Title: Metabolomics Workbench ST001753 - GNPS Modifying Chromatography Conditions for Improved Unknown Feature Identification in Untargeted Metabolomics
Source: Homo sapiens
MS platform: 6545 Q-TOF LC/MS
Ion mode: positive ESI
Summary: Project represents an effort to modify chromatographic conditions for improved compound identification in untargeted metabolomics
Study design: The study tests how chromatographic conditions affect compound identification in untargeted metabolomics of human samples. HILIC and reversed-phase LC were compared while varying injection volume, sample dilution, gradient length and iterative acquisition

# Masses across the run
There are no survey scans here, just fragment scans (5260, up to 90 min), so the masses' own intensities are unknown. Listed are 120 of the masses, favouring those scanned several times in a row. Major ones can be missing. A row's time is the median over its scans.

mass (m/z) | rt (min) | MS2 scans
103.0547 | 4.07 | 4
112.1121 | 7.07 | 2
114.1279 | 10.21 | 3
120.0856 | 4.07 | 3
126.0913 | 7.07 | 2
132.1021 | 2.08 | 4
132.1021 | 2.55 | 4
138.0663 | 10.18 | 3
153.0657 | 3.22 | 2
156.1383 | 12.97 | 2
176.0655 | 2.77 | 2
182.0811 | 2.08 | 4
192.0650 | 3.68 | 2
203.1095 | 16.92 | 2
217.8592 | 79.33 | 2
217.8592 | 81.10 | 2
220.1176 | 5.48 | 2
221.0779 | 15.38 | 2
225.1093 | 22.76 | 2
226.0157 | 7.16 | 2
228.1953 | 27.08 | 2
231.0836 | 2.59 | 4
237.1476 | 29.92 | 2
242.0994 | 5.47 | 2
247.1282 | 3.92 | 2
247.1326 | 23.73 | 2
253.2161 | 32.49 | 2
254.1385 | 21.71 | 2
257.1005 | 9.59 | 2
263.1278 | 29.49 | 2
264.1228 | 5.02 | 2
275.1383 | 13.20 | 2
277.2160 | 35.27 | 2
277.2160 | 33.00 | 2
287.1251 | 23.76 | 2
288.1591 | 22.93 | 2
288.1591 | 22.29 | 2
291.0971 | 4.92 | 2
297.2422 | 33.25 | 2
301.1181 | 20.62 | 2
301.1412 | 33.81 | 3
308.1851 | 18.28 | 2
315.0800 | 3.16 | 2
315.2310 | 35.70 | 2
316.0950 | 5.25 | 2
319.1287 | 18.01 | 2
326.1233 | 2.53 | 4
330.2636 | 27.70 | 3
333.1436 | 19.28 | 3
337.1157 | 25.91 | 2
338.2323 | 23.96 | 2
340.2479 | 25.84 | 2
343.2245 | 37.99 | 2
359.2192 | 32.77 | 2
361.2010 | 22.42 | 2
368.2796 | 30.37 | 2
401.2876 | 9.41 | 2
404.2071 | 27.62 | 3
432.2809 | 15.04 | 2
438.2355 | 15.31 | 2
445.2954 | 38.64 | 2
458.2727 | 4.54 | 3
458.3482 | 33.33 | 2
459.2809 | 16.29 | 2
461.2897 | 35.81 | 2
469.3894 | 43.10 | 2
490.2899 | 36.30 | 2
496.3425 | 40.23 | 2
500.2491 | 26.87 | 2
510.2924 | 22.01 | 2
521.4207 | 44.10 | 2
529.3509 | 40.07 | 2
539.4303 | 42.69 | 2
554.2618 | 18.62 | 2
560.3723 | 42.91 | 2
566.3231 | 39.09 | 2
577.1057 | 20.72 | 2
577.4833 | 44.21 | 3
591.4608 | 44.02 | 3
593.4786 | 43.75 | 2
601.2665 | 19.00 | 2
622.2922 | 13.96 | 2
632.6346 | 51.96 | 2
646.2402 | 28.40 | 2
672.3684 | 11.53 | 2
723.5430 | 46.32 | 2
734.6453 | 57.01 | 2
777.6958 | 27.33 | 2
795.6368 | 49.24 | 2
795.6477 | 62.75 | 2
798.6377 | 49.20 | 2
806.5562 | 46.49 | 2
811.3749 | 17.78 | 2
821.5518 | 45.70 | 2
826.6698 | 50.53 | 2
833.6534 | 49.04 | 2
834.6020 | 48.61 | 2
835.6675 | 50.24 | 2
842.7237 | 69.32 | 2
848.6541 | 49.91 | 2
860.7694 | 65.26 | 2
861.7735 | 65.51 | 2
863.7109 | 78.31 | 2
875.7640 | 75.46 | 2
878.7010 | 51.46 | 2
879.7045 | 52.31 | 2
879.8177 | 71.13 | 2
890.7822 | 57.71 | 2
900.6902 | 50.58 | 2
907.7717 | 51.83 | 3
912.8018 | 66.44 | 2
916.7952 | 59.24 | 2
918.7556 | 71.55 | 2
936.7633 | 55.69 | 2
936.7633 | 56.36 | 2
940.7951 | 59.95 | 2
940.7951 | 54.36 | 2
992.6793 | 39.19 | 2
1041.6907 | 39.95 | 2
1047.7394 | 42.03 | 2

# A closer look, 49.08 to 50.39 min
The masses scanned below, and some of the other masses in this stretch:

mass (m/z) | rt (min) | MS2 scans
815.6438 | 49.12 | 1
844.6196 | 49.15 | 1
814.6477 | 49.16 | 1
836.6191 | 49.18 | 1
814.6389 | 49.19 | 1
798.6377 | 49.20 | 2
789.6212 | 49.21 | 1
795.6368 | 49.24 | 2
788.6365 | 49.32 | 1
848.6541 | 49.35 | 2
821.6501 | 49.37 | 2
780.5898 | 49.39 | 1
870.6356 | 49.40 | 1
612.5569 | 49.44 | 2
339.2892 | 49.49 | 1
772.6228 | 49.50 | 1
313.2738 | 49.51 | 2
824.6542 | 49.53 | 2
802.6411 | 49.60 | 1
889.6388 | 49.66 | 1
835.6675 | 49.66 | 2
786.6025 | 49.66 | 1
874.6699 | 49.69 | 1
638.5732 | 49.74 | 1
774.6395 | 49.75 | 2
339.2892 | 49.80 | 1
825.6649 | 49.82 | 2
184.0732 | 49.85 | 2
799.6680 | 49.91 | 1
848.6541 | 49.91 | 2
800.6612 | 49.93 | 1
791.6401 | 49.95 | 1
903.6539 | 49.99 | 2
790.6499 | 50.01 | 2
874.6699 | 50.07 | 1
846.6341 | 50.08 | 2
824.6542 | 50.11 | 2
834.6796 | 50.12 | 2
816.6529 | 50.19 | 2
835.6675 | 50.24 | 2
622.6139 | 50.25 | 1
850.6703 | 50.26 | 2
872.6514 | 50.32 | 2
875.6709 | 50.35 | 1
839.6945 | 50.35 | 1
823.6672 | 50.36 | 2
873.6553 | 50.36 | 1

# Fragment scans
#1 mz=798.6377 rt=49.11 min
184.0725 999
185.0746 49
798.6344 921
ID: ether phosphatidylcholine; PC O-38:3; C46H88NO7P; [M+H]+.
Fragment ions:
m/z 184.0725 C5H15NO4P+
m/z 798.6344 C46H89NO7P+ (precursor)

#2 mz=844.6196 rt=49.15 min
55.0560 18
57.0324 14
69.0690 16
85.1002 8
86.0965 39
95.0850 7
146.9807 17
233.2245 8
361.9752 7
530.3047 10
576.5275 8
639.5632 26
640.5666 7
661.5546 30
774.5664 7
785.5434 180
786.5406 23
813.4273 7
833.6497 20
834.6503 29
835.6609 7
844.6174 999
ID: Probably PC O-40:5, C48H88NO7P, as [M+Na]+. Confidence 0.88.
Fragment ions:
m/z 57.0324 C3H5O+
m/z 69.0690 C5H9+
m/z 85.1002 C6H13+
m/z 86.0965 C5H12N+
m/z 146.9807 C2H5NaO4P+
m/z 785.5434 C45H79NaO7P+ (loss of C3H9N)
m/z 786.5406 C44H78NNaO7P+ (loss of C4H10)
m/z 844.6174 C48H88NNaO7P+ (precursor)

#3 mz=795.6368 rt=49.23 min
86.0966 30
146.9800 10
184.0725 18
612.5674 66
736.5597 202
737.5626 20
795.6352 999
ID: Ion C44H89N2NaO6P+, likely [M+Na]+ of C44H89N2O6P; structure open. Confidence 0.94. Likely class: Sphingolipids.
Fragment ions:
m/z 86.0966 C5H12N+
m/z 736.5597 C41H80NNaO6P+ (loss of C3H9N)
m/z 795.6352 C44H89N2NaO6P+ (precursor)

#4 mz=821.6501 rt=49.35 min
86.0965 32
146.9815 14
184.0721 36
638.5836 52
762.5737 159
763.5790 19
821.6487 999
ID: Ion C46H91N2NaO6P+, likely [M+Na]+ of C46H91N2O6P; structure open. Confidence 0.97.
Fragment ions:
m/z 86.0965 C5H12N+
m/z 146.9815 C2H5NaO4P+
m/z 762.5737 C43H82NNaO6P+ (loss of C3H9N)
m/z 821.6487 C46H91N2NaO6P+ (precursor)

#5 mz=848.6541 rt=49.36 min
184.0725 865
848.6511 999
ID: Ion C50H91NO7P+, likely [M+H]+ of C50H90NO7P; structure open. A better scan would help confirm this. Confidence 0.75.
Fragment ions:
m/z 184.0725 C5H15NO4P+
m/z 848.6511 C50H91NO7P+ (precursor)

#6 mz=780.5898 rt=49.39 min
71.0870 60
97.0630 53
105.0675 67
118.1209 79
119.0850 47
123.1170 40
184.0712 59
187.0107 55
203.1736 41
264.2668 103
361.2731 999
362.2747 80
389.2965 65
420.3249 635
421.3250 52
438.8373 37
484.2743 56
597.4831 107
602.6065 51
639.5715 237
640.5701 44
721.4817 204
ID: Composition C45H83NO7P+; not identified further. Confidence 1.00.
Fragment ions:
m/z 119.0850 C9H11+
m/z 264.2668 C18H34N+
m/z 361.2731 C23H37O3+
m/z 597.4831 C32H70O7P+
m/z 639.5715 C43H75O3+

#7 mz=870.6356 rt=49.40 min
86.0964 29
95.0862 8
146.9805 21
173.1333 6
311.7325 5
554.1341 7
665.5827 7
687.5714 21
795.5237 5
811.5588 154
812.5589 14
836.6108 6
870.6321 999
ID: Elutes with scan 5, and together they fit one molecule, C50H90NO7P, as [M+H]+ there and [M+Na]+ here. Probably PC O-42:6, C50H90NO7P, as [M+Na]+. This ion alone may not settle the call. Confidence 0.75.
Fragment ions:
m/z 86.0964 C5H12N+
m/z 95.0862 C7H11+
m/z 146.9805 C2H5NaO4P+
m/z 687.5714 C47H75O3+
m/z 811.5588 C47H81NaO7P+ (loss of C3H9N)
m/z 870.6321 C50H90NNaO7P+ (precursor)

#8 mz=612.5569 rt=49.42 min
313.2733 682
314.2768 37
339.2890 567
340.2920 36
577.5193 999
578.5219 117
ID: Lipid: DG 16:0_18:1 (C37H70O5, [M+NH4]+).
Fragment ions:
m/z 313.2733 C19H37O3+
m/z 339.2890 C21H39O3+
m/z 577.5193 C37H69O4+ (loss of H2O + NH3)

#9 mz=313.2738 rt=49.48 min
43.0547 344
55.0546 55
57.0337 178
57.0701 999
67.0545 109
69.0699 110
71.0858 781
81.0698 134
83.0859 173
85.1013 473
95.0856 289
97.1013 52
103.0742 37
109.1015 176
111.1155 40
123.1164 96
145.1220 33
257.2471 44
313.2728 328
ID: Composition C19H37O3+; not identified further. Confidence 1.00.
Fragment ions:
m/z 43.0547 C3H7+
m/z 55.0546 C4H7+
m/z 57.0337 C3H5O+
m/z 57.0701 C4H9+
m/z 67.0545 C5H7+
m/z 69.0699 C5H9+
m/z 71.0858 C5H11+
m/z 81.0698 C6H9+
m/z 83.0859 C6H11+
m/z 85.1013 C6H13+
m/z 95.0856 C7H11+
m/z 97.1013 C7H13+
m/z 109.1015 C8H13+
m/z 123.1164 C9H15+
m/z 257.2471 C16H33O2+ (loss of C3H4O)
m/z 313.2728 C19H37O3+ (precursor)

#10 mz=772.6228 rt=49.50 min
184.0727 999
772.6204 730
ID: [M+H]+ of PC O-36:2, C44H86NO7P. Confidence 0.96.
Fragment ions:
m/z 184.0727 C5H15NO4P+
m/z 772.6204 C44H87NO7P+ (precursor)

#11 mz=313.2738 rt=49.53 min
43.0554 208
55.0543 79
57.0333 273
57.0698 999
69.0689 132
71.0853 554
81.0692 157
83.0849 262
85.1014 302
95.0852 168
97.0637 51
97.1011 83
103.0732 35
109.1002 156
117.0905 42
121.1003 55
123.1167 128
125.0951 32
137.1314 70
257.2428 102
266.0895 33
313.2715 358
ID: Probably MG 16:0, C19H38O4, as [M+H-H2O]+. Confidence 0.83.
Fragment ions:
m/z 55.0543 C4H7+
m/z 57.0333 C3H5O+
m/z 57.0698 C4H9+
m/z 69.0689 C5H9+
m/z 71.0853 C5H11+
m/z 81.0692 C6H9+
m/z 83.0849 C6H11+
m/z 85.1014 C6H13+
m/z 95.0852 C7H11+
m/z 97.0637 C6H9O+
m/z 97.1011 C7H13+
m/z 109.1002 C8H13+
m/z 117.0905 C6H13O2+
m/z 121.1003 C9H13+
m/z 123.1167 C9H15+
m/z 137.1314 C10H17+
m/z 313.2715 C19H37O3+ (precursor)

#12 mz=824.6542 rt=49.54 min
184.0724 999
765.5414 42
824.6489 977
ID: Level 3: PC O-40:4 | C48H90NO7P | [M+H]+. Sum composition; the individual chains are not resolved.
Fragment ions:
m/z 184.0724 C5H15NO4P+
m/z 824.6489 C48H91NO7P+ (precursor)

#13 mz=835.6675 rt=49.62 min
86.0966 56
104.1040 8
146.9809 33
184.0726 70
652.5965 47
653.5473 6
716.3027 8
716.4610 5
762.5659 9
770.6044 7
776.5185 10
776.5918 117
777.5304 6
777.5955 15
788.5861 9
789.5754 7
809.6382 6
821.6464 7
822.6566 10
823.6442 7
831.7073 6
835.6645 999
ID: [M+Na]+ of SM 42:2;O2, C47H93N2O6P. Confidence 0.92.
Fragment ions:
m/z 86.0966 C5H12N+
m/z 146.9809 C2H5NaO4P+
m/z 652.5965 C42H79NNaO2+
m/z 776.5918 C44H84NNaO6P+ (loss of C3H9N)
m/z 821.6464 C46H91N2NaO6P+ (loss of CH2)
m/z 835.6645 C47H93N2NaO6P+ (precursor)

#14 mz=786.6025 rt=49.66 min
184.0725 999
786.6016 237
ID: Best ion formula, uncertain: C44H85NO8P+. Confidence 0.87.
Fragment ions:
m/z 184.0725 C5H15NO4P+
m/z 786.6016 C44H85NO8P+ (precursor)

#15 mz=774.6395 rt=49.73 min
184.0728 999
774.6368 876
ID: Ion C44H89NO7P+, likely [M+H]+ of C44H88NO7P; structure open. Confidence 0.95. Likely class: Glycerophospholipids.
Fragment ions:
m/z 184.0728 C5H15NO4P+
m/z 774.6368 C44H89NO7P+ (precursor)

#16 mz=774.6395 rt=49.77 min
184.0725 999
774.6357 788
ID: Ion C44H89NO7P+, likely [M+H]+ of C44H88NO7P; structure open. Confidence 0.95.
Fragment ions:
m/z 184.0725 C5H15NO4P+
m/z 774.6357 C44H89NO7P+ (precursor)

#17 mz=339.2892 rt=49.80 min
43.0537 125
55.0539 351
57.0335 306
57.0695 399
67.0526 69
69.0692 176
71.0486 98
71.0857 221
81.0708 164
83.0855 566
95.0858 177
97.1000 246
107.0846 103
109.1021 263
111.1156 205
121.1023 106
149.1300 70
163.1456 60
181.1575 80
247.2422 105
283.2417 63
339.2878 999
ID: Composition C21H39O3+; not identified further. Confidence 1.00.
Fragment ions:
m/z 43.0537 C3H7+
m/z 55.0539 C4H7+
m/z 57.0335 C3H5O+
m/z 57.0695 C4H9+
m/z 69.0692 C5H9+
m/z 71.0486 C4H7O+
m/z 71.0857 C5H11+
m/z 83.0855 C6H11+
m/z 95.0858 C7H11+
m/z 97.1000 C7H13+
m/z 107.0846 C8H11+
m/z 111.1156 C8H15+
m/z 181.1575 C12H21O+
m/z 247.2422 C18H31+ (loss of C3H8O3)
m/z 339.2878 C21H39O3+ (precursor)

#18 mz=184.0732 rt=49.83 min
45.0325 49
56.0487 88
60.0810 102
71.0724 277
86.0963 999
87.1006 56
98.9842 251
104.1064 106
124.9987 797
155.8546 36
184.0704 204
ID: Composition C5H15NO4P+; not identified further. Possibly formed in the source. Confidence 1.00.
Fragment ions:
m/z 45.0325 C2H5O+
m/z 56.0487 C3H6N+
m/z 60.0810 C3H10N+
m/z 86.0963 C5H12N+ (loss of H3PO4)
m/z 98.9842 H4O4P+ (loss of C5H11N)
m/z 104.1064 C5H14NO+ (loss of HPO3)
m/z 124.9987 C2H6O4P+ (loss of C3H9N)

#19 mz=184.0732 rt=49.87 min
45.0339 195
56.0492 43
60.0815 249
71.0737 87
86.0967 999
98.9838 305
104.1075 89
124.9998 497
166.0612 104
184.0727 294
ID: Composition C5H15NO4P+; not identified further. Possibly formed in the source. Confidence 1.00.
Fragment ions:
m/z 45.0339 C2H5O+
m/z 56.0492 C3H6N+
m/z 60.0815 C3H10N+
m/z 86.0967 C5H12N+ (loss of H3PO4)
m/z 98.9838 H4O4P+ (loss of C5H11N)
m/z 104.1075 C5H14NO+ (loss of HPO3)
m/z 124.9998 C2H6O4P+ (loss of C3H9N)
m/z 184.0727 C5H15NO4P+ (precursor)

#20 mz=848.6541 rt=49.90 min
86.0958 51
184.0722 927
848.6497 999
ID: Ion C50H91NO7P+, likely [M+H]+ of C50H90NO7P; structure open. Confidence 0.81.
Fragment ions:
m/z 86.0958 C5H12N+
m/z 184.0722 C5H15NO4P+
m/z 848.6497 C50H91NO7P+ (precursor)

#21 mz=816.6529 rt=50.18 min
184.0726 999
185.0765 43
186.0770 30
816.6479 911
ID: Ion C46H91NO8P+, likely [M+H]+ of C46H90NO8P; structure open. Confidence 1.00.
Fragment ions:
m/z 184.0726 C5H15NO4P+
m/z 816.6479 C46H91NO8P+ (precursor)

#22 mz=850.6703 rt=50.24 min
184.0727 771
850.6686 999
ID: Ion C50H93NO7P+, likely [M+H]+ of C50H92NO7P; structure open. A better scan would help confirm this. Confidence 0.73.
Fragment ions:
m/z 184.0727 C5H15NO4P+
m/z 850.6686 C50H93NO7P+ (precursor)

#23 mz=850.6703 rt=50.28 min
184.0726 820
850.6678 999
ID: Ion C50H93NO7P+, likely [M+H]+ of C50H92NO7P; structure open. Confidence 0.79.
Fragment ions:
m/z 184.0726 C5H15NO4P+
m/z 850.6678 C50H93NO7P+ (precursor)

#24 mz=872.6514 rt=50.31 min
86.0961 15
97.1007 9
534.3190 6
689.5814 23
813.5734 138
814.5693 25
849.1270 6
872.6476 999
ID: Elutes with scan 22, and the two masses fit one molecule, C50H92NO7P, as [M+H]+ there and [M+Na]+ here. The ion is then C50H92NNaO7P+.
Fragment ions:
m/z 86.0961 C5H12N+
m/z 97.1007 C7H13+
m/z 813.5734 C47H83NaO7P+ (loss of C3H9N)
m/z 814.5693 C46H82NNaO7P+ (loss of C4H10)
m/z 872.6476 C50H92NNaO7P+ (precursor)

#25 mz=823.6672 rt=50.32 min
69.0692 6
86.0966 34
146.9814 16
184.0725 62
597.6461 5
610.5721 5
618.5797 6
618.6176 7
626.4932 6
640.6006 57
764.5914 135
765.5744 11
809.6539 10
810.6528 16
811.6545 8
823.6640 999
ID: Ion C46H93N2NaO6P+, likely [M+Na]+ of C46H93N2O6P; structure open. A better scan would help confirm this. Confidence 0.82.
Fragment ions:
m/z 69.0692 C5H9+
m/z 86.0966 C5H12N+
m/z 146.9814 C2H5NaO4P+
m/z 764.5914 C43H84NNaO6P+ (loss of C3H9N)
m/z 823.6640 C46H93N2NaO6P+ (precursor)

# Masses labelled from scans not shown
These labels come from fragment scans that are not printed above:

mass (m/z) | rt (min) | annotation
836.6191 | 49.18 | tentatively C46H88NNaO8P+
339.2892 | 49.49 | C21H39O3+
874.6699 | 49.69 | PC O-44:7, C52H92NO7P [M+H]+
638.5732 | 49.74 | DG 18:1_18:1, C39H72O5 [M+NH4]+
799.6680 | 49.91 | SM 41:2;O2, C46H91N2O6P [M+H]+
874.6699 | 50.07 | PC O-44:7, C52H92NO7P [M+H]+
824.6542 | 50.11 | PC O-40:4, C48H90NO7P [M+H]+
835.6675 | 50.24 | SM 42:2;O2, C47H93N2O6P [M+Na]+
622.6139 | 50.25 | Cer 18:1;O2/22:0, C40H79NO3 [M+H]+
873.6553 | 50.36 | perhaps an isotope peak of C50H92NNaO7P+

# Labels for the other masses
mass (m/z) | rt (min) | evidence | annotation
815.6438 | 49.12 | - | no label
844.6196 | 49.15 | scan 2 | likely PC O-40:5, C48H88NO7P [M+Na]+
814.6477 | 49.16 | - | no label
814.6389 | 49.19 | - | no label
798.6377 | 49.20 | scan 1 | PC O-38:3, C46H88NO7P [M+H]+
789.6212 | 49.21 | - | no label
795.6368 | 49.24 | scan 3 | probably C44H89N2O6P [M+Na]+
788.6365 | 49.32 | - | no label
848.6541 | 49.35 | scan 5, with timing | probably [M+H]+ of the molecule that gives 870.6356 (likely PC O-42:6)
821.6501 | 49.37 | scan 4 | probably C46H91N2O6P [M+Na]+
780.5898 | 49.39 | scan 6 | C45H83NO7P+
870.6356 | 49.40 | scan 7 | likely PC O-42:6, C50H90NO7P [M+Na]+
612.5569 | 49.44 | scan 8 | DG 16:0_18:1, C37H70O5 [M+NH4]+
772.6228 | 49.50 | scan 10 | PC O-36:2, C44H86NO7P [M+H]+
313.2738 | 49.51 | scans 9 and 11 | likely MG 16:0, C19H38O4 [M+H-H2O]+
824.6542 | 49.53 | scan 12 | PC O-40:4, C48H90NO7P [M+H]+
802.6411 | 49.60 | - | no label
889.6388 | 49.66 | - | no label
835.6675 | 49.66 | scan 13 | SM 42:2;O2, C47H93N2O6P [M+Na]+
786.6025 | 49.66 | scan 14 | tentatively C44H85NO8P+
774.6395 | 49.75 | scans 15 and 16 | probably C44H88NO7P [M+H]+
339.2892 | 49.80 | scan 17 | C21H39O3+
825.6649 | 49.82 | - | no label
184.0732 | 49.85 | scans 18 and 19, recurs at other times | C5H15NO4P+ (perhaps background, or a peak's tail)
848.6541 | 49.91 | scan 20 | probably C50H90NO7P [M+H]+
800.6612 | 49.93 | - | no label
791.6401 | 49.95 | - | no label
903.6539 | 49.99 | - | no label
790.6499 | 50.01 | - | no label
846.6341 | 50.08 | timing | probably [M+Na]+ of the molecule that gives 824.6542 (PC O-40:4)
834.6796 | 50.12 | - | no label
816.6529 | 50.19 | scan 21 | probably C46H90NO8P [M+H]+
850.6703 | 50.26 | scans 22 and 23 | probably C50H92NO7P [M+H]+
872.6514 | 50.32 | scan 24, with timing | probably [M+Na]+ of the molecule that gives 850.6703 (C50H92NO7P)
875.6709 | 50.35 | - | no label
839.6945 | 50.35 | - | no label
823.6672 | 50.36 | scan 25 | probably C46H93N2O6P [M+Na]+

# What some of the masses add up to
- At 49.40 min, 2 masses probably come from one molecule, likely PC O-42:6 (C50H90NO7P): 870.6356 [M+Na]+ and 848.6541 [M+H]+.
- At 50.11 min, 2 masses probably come from one molecule, PC O-40:4 (C48H90NO7P): 824.6542 [M+H]+ and 846.6341 [M+Na]+.
- At 50.26 min, 2 masses probably come from one molecule, C50H92NO7P: 850.6703 [M+H]+ and 872.6514 [M+Na]+.